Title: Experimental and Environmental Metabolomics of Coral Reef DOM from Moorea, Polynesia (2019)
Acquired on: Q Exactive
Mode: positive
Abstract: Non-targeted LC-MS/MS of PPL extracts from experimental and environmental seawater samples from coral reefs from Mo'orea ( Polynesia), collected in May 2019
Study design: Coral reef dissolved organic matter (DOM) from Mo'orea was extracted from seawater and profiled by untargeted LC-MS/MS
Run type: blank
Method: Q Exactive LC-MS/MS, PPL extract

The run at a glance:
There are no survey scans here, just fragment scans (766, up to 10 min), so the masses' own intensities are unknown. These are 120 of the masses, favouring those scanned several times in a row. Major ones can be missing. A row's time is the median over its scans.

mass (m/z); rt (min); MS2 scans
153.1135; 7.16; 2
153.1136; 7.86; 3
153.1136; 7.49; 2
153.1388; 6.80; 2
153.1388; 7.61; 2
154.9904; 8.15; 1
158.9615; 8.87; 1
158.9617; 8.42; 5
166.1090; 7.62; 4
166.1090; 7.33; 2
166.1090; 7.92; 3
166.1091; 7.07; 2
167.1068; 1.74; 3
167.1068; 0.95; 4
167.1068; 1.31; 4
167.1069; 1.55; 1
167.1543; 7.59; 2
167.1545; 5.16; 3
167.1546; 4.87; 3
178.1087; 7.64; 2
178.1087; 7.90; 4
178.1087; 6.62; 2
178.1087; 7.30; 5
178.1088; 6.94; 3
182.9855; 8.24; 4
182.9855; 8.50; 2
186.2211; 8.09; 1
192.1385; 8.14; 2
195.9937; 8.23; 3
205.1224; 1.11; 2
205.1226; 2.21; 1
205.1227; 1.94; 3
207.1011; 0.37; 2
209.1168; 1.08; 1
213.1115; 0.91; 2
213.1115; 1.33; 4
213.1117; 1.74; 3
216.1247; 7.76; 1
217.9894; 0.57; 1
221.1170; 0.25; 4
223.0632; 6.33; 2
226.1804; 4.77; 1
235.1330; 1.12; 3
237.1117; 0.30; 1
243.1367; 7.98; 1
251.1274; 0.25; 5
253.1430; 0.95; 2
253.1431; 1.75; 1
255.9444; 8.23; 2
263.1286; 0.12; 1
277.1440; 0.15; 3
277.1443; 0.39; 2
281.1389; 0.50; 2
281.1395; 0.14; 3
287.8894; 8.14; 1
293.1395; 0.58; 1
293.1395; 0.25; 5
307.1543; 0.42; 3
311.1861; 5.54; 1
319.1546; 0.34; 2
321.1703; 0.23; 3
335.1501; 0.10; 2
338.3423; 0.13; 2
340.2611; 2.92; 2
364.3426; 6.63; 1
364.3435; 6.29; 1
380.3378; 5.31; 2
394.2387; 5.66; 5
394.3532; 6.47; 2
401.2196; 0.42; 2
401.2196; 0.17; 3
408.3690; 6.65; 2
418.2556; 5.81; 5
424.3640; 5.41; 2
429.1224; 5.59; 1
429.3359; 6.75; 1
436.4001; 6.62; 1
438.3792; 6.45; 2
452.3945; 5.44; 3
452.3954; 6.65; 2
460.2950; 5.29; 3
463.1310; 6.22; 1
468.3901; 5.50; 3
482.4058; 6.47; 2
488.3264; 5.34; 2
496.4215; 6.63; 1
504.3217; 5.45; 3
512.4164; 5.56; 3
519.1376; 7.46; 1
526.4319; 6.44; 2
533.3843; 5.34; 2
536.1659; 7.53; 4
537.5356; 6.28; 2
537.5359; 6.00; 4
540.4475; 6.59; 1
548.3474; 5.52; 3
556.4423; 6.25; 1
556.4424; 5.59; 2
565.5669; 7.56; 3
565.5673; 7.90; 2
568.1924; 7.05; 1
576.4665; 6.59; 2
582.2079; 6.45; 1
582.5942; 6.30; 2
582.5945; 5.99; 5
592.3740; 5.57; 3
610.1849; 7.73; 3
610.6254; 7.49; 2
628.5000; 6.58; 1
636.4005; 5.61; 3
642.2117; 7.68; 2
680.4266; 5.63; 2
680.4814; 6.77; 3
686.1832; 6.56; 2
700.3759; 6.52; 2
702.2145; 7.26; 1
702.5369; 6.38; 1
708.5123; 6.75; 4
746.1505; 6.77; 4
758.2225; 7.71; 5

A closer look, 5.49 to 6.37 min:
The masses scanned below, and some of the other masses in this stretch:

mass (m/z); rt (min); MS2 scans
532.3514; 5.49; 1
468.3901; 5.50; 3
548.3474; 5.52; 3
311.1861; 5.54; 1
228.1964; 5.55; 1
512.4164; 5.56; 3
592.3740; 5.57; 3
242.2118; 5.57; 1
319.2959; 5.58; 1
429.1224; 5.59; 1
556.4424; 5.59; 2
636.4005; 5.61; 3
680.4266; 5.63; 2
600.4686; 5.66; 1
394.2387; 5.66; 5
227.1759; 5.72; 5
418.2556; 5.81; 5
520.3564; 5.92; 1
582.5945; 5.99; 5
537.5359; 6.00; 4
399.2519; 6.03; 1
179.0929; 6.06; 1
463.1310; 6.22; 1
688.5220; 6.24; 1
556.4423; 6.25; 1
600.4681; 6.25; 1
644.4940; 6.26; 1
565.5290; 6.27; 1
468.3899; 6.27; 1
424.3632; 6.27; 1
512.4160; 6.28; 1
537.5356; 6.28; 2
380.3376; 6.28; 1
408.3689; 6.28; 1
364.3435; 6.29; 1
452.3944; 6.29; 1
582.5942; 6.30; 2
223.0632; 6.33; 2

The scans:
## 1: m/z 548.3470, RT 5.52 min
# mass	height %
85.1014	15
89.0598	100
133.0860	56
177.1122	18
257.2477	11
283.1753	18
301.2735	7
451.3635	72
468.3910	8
[M+NH4]+ of C24H50O10S; a weak lead is CCCCCCCCCCCCOCCOCCOCCOCCOCCOCCOS(=O)(=O)O or something close to it. Confidence 0.70. Likely class: Organic sulfuric acids and derivatives.
Fragment ions:
- 451.3635 = C24H51O7+ (loss of H3NO3S)
- 301.2735 = C18H37O3+
- 257.2477 = C16H33O2+
- 177.1122 = C8H17O4+
- 133.0860 = C6H13O3+
- 89.0598 = C4H9O2+
- 85.1014 = C6H13+

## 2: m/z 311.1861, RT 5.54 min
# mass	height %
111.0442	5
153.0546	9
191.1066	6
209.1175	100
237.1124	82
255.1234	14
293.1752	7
C17H27O5+; most likely C17H26O5 as [M+H]+. No structure assigned. Confidence 0.83.
Fragment ions:
- 293.1752 = C17H25O4+ (loss of H2O)
- 255.1234 = C13H19O5+ (loss of C4H8)
- 237.1124 = C13H17O4+ (loss of C4H10O)
- 209.1175 = C12H17O3+
- 191.1066 = C12H15O2+
- 153.0546 = C8H9O3+
- 111.0442 = C6H7O2+

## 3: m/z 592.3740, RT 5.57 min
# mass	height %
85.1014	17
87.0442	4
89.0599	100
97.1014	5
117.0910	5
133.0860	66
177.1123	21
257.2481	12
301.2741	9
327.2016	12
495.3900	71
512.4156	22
[M+NH4]+ of C26H54O11S; a weak lead is CCCCCCCCCCCCOCCOCCOCCOCCOCCOCCOCCOS(=O)(=O)O or something close to it. Confidence 0.57. Likely class: Organic sulfuric acids and derivatives.
Fragment ions:
- 495.3900 = C26H55O8+ (loss of H3NO3S)
- 327.2016 = C14H31O8+
- 301.2741 = C18H37O3+
- 257.2481 = C16H33O2+
- 177.1123 = C8H17O4+
- 133.0860 = C6H13O3+
- 117.0910 = C6H13O2+
- 97.1014 = C7H13+
- 89.0599 = C4H9O2+
- 87.0442 = C4H7O2+
- 85.1014 = C6H13+

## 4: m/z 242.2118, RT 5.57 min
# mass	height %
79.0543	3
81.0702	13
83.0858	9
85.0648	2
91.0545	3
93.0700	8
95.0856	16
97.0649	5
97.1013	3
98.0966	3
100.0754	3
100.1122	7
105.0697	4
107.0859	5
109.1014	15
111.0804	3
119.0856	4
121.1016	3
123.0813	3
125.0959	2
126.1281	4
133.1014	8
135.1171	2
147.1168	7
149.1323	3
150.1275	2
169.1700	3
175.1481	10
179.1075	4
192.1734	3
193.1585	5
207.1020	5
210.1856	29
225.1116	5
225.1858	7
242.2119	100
[M+H]+ of C14H27NO2; a weak lead is methyl (Z)-13-aminotridec-8-enoate, COC(=O)CCCCCCC=CCCCCN or something close to it. Confidence 0.54.
Fragment ions:
- 242.2119 = precursor
- 225.1858 = C14H25O2+ (loss of NH3)
- 210.1856 = C13H24NO+ (loss of CH4O)
- 193.1585 = C13H21O+
- 192.1734 = C13H22N+
- 175.1481 = C13H19+
- 149.1323 = C11H17+
- 147.1168 = C11H15+
- 133.1014 = C10H13+
- 126.1281 = C8H16N+
- 125.0959 = C8H13O+
- 123.0813 = C8H11O+
- 121.1016 = C9H13+
- 119.0856 = C9H11+
- 111.0804 = C7H11O+
- 109.1014 = C8H13+
- 107.0859 = C8H11+
- 105.0697 = C8H9+
- 100.1122 = C6H14N+
- 100.0754 = C5H10NO+
- 98.0966 = C6H12N+
- 97.1013 = C7H13+
- 97.0649 = C6H9O+
- 95.0856 = C7H11+
- 93.0700 = C7H9+
- 91.0545 = C7H7+
- 85.0648 = C5H9O+
- 83.0858 = C6H11+
- 81.0702 = C6H9+
- 79.0543 = C6H7+

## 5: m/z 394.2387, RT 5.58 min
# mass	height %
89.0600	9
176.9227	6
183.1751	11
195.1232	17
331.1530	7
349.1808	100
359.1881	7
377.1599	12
Precursor loses C2H7N to 349.1808. By mass alone: 89.0600 C4H9O2+. No formula scored well. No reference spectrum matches.

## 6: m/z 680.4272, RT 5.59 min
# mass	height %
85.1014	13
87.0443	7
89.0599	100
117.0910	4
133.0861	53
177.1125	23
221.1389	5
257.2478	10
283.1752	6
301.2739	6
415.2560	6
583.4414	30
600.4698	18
[M+NH4]+ of C30H62O13S; a weak lead is CCCCCCCCCCCCOCCOCCOCCOCCOCCOCCOCCOCCOCCOS(=O)(=O)O or something close to it. Confidence 0.58. Likely class: Organic sulfuric acids and derivatives.
Fragment ions:
- 583.4414 = C30H63O10+ (loss of H3NO3S)
- 415.2560 = C18H39O10+
- 301.2739 = C18H37O3+
- 257.2478 = C16H33O2+
- 221.1389 = C10H21O5+
- 177.1125 = C8H17O4+
- 133.0861 = C6H13O3+
- 117.0910 = C6H13O2+
- 89.0599 = C4H9O2+
- 87.0443 = C4H7O2+
- 85.1014 = C6H13+

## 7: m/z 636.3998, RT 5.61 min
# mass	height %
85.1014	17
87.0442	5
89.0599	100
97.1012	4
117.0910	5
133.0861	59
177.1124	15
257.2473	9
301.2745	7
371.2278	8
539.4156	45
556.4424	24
Likely CCCCCCCCCCCCOCCOCCOCCOCCOCCOCCOCCOCCOS(=O)(=O)O or a close isomer (C28H58O12S, [M+NH4]+). Confidence 0.72. Likely class: Organic sulfuric acids and derivatives.
Fragment ions:
- 539.4156 = C28H59O9+ (loss of H3NO3S)
- 371.2278 = C16H35O9+
- 301.2745 = C18H37O3+
- 257.2473 = C16H33O2+
- 177.1124 = C8H17O4+
- 133.0861 = C6H13O3+
- 117.0910 = C6H13O2+
- 97.1012 = C7H13+
- 89.0599 = C4H9O2+
- 87.0442 = C4H7O2+
- 85.1014 = C6H13+

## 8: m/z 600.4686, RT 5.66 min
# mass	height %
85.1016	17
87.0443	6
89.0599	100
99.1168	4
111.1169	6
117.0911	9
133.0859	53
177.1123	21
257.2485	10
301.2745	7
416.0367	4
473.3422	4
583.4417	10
The ion is C30H66NO10+. Confidence 0.98. Likely class: Organooxygen compounds. A better scan would help confirm this.
Fragment ions:
- 583.4417 = C30H63O10+ (loss of NH3)
- 301.2745 = C18H37O3+
- 257.2485 = C16H33O2+
- 177.1123 = C8H17O4+
- 133.0859 = C6H13O3+
- 117.0911 = C6H13O2+
- 111.1169 = C8H15+
- 99.1168 = C7H15+
- 89.0599 = C4H9O2+
- 87.0443 = C4H7O2+
- 85.1016 = C6H13+

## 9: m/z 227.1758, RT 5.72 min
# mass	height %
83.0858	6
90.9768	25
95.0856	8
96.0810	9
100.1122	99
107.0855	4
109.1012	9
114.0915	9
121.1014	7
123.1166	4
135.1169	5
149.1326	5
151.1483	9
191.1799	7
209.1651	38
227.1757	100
C12H23N2O2+; most likely C12H22N2O2 as [M+H]+. No structure assigned. A better scan would help confirm this. Confidence 0.81.
Chance of each structure for C12H22N2O2 [M+H]+:
- 1,8-diazacyclotetradecane-2,7-dione, O=C1CCCCC(=O)NCCCCCCN1 0.18
- other 0.82
Fragment ions:
- 227.1757 = precursor
- 209.1651 = C12H21N2O+ (loss of H2O)
- 151.1483 = C11H19+ (loss of CH4N2O2)
- 149.1326 = C11H17+ (loss of CH6N2O2)
- 135.1169 = C10H15+ (loss of C2H8N2O2)
- 123.1166 = C9H15+
- 121.1014 = C9H13+
- 114.0915 = C6H12NO+
- 109.1012 = C8H13+
- 107.0855 = C8H11+
- 100.1122 = C6H14N+
- 96.0810 = C6H10N+
- 95.0856 = C7H11+
- 83.0858 = C6H11+

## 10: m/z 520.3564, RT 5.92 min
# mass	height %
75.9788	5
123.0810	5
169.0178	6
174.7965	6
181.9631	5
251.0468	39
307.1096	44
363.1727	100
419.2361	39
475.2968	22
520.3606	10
Tentatively bis(2,4-ditert-butylphenyl) ethyl phosphate, CCOP(=O)(Oc1ccc(C(C)(C)C)cc1C(C)(C)C)Oc1ccc(C(C)(C)C)cc1C(C)(C)C (C30H47O4P, [M+NH4]+). Confidence 0.64.
Chance of each structure for C30H47O4P [M+NH4]+:
- bis(2,4-ditert-butylphenyl) ethyl phosphate, CCOP(=O)(Oc1ccc(C(C)(C)C)cc1C(C)(C)C)Oc1ccc(C(C)(C)C)cc1C(C)(C)C 0.64
- other 0.36
Fragment ions:
- 520.3606 = precursor
- 475.2968 = C28H44O4P+ (loss of C2H7N)
- 419.2361 = C24H36O4P+
- 363.1727 = C20H28O4P+
- 307.1096 = C16H20O4P+
- 251.0468 = C12H12O4P+
- 123.0810 = C8H11O+

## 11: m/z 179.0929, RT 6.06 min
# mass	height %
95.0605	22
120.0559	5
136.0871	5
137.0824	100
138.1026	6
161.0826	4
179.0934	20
C8H11N4O+; most likely C8H10N4O as [M+H]+. No structure assigned. Confidence 0.79.
Chance of each structure for C8H10N4O [M+H]+:
- CC(=O)Nc1c(C#N)c(C)nn1C (in silico) 0.11
- other 0.89
Fragment ions:
- 179.0934 = precursor
- 161.0826 = C8H9N4+ (loss of H2O)
- 137.0824 = C6H9N4+ (loss of C2H2O)
- 136.0871 = C7H10N3+ (loss of HNCO)
- 120.0559 = C6H6N3+ (loss of C2H5NO)
- 95.0605 = C5H7N2+ (loss of C3H4N2O)

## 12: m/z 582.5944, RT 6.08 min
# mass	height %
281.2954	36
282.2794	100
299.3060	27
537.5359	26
[M+NH4]+ of C36H72N2O2; a weak lead is N-[2-(hexadecanoylamino)ethyl]octadecanamide, CCCCCCCCCCCCCCCCCC(=O)NCCNC(=O)CCCCCCCCCCCCCCC or something close to it. Confidence 0.65.
Fragment ions:
- 537.5359 = C34H69N2O2+ (loss of C2H7N)
- 299.3060 = C18H39N2O+
- 282.2794 = C18H36NO+
- 281.2954 = C18H37N2+

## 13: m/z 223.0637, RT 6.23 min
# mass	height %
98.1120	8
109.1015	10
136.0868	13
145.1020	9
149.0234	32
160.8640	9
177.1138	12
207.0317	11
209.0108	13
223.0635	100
No formula scored well. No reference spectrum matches.

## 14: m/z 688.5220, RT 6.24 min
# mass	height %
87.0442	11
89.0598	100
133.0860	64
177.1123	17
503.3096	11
C34H74NO12+; most likely C34H70O12 as [M+NH4]+. No structure assigned. Confidence 0.89. Likely class: Organooxygen compounds.
Chance of each structure for C34H70O12 [M+NH4]+:
- CCCCCCCCCCCCOCCOCCOCCOCCOCCOCCOCCOCCOCCOCCOCCO 0.36
- CCCCCCCCCCC(C)OCCOCCOCCOCCOCCOCCOCCOCCOCCOCCOCCO (in silico) 0.04
- other 0.60
Fragment ions:
- 503.3096 = C22H47O12+
- 177.1123 = C8H17O4+
- 133.0860 = C6H13O3+
- 89.0598 = C4H9O2+
- 87.0442 = C4H7O2+

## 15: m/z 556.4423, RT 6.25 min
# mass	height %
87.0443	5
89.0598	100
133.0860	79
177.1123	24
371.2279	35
Likely Octaethylene glycol monododecyl ether, CCCCCCCCCCCCOCCOCCOCCOCCOCCOCCOCCOCCO or a close isomer (C28H58O9, [M+NH4]+). Confidence 0.75. Likely class: Organooxygen compounds.
Fragment ions:
- 371.2279 = C16H35O9+
- 177.1123 = C8H17O4+
- 133.0860 = C6H13O3+
- 89.0598 = C4H9O2+
- 87.0443 = C4H7O2+

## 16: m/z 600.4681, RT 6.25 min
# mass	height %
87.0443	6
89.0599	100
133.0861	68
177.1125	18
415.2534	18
Likely Polidocanol, CCCCCCCCCCCCOCCOCCOCCOCCOCCOCCOCCOCCOCCO or a close isomer (C30H62O10, [M+NH4]+). Confidence 0.86. Likely class: Organooxygen compounds.
Fragment ions:
- 415.2534 = C18H39O10+
- 177.1125 = C8H17O4+
- 133.0861 = C6H13O3+
- 89.0599 = C4H9O2+
- 87.0443 = C4H7O2+

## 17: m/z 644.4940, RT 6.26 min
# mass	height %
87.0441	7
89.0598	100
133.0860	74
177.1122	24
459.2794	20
C32H70NO11+; most likely C32H66O11 as [M+NH4]+. No structure assigned. Confidence 0.89. Likely class: Organooxygen compounds.
Chance of each structure for C32H66O11 [M+NH4]+:
- CCCCCCCCCCCCOCCOCCOCCOCCOCCOCCOCCOCCOCCOCCO 0.37
- CC(C)CC(C)CC(CC(C)C)OCCOCCOCCOCCOCCOCCOCCOCCOCCOCCO 0.06
- CCCCCCCCCCC(C)OCCOCCOCCOCCOCCOCCOCCOCCOCCOCCO (in silico) 0.04
- other 0.53
Fragment ions:
- 459.2794 = C20H43O11+
- 177.1122 = C8H17O4+
- 133.0860 = C6H13O3+
- 89.0598 = C4H9O2+
- 87.0441 = C4H7O2+

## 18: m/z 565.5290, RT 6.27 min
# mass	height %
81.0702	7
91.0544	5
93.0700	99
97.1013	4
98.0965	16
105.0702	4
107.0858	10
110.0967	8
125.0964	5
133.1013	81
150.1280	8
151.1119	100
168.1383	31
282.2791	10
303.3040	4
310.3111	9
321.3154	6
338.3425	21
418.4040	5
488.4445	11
By mass alone: 150.1280 C10H16N+, 133.1013 C10H13+, 110.0967 C7H12N+, 107.0858 C8H11+, 98.0965 C6H12N+, 93.0700 C7H9+, 81.0702 C6H9+. Candidate ion formulas, none certain: C35H69N2O3+ 0.30. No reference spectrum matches.

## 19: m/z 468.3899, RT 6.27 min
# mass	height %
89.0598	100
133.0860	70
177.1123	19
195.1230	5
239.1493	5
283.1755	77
C24H54NO7+; most likely C24H50O7 as [M+NH4]+. No structure assigned. Confidence 0.77. Likely class: Organooxygen compounds.
Chance of each structure for C24H50O7 [M+NH4]+:
- Hexaethylene glycol monododecyl ether, CCCCCCCCCCCCOCCOCCOCCOCCOCCOCCO 0.14
- CCCCCCCCCCC(C)OCCOCCOCCOCCOCCOCCO (in silico) 0.10
- CC(C)CC(C)CC(CC(C)C)OCCOCCOCCOCCOCCOCCO 0.05
- other 0.71
Fragment ions:
- 283.1755 = C12H27O7+
- 239.1493 = C10H23O6+
- 195.1230 = C8H19O5+

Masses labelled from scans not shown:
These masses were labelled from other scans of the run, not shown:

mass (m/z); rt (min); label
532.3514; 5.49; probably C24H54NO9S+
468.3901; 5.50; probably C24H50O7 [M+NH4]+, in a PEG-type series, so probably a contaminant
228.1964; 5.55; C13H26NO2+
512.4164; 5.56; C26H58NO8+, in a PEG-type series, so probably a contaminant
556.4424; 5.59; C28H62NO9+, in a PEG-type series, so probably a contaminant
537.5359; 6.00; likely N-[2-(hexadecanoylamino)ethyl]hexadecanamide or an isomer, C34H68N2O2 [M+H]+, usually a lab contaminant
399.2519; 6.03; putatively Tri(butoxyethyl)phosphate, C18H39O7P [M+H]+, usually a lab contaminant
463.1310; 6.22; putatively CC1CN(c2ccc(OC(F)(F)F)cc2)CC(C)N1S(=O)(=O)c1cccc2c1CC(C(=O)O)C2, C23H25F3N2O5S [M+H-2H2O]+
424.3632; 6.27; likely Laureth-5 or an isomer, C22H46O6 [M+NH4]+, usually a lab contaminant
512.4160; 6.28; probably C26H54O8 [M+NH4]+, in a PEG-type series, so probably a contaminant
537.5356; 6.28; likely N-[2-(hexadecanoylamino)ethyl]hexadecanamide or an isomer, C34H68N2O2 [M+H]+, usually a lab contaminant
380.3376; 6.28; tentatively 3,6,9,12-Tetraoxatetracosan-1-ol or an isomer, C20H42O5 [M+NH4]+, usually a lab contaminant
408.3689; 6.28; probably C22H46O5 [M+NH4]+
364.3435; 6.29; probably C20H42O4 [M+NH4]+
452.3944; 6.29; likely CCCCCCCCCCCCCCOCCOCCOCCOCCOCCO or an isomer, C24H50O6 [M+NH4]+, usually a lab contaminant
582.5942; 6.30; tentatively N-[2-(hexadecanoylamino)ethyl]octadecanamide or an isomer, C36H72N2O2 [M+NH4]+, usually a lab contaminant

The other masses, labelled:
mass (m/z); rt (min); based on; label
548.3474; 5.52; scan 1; tentatively CCCCCCCCCCCCOCCOCCOCCOCCOCCOCCOS(=O)(=O)O or an isomer, C24H50O10S [M+NH4]+, usually a lab contaminant
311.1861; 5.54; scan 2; probably C17H26O5 [M+H]+
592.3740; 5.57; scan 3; tentatively CCCCCCCCCCCCOCCOCCOCCOCCOCCOCCOCCOS(=O)(=O)O or an isomer, C26H54O11S [M+NH4]+, usually a lab contaminant
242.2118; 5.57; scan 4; tentatively methyl (Z)-13-aminotridec-8-enoate or an isomer, C14H27NO2 [M+H]+
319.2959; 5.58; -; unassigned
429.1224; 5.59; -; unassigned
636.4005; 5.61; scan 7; likely CCCCCCCCCCCCOCCOCCOCCOCCOCCOCCOCCOCCOS(=O)(=O)O or an isomer, C28H58O12S [M+NH4]+, usually a lab contaminant
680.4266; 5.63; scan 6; tentatively CCCCCCCCCCCCOCCOCCOCCOCCOCCOCCOCCOCCOCCOS(=O)(=O)O or an isomer, C30H62O13S [M+NH4]+, usually a lab contaminant
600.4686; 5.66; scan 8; probably C30H66NO10+, in a PEG-type series, so probably a contaminant
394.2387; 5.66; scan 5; unassigned
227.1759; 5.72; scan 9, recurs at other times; probably C12H22N2O2 [M+H]+ (perhaps background, or a peak's tail)
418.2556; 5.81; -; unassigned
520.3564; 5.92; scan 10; tentatively bis(2,4-ditert-butylphenyl) ethyl phosphate, C30H47O4P [M+NH4]+, usually a lab contaminant
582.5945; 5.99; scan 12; tentatively N-[2-(hexadecanoylamino)ethyl]octadecanamide or an isomer, C36H72N2O2 [M+NH4]+, usually a lab contaminant
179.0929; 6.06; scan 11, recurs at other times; probably C8H10N4O [M+H]+ (perhaps background, or a peak's tail)
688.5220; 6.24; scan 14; probably C34H70O12 [M+NH4]+, in a PEG-type series, so probably a contaminant
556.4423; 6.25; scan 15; likely Octaethylene glycol monododecyl ether or an isomer, C28H58O9 [M+NH4]+, usually a lab contaminant
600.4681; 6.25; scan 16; likely Polidocanol or an isomer, C30H62O10 [M+NH4]+, usually a lab contaminant
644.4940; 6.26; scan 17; probably C32H66O11 [M+NH4]+, in a PEG-type series, so probably a contaminant
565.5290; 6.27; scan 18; unassigned
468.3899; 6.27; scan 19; probably C24H50O7 [M+NH4]+, in a PEG-type series, so probably a contaminant
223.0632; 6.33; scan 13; unassigned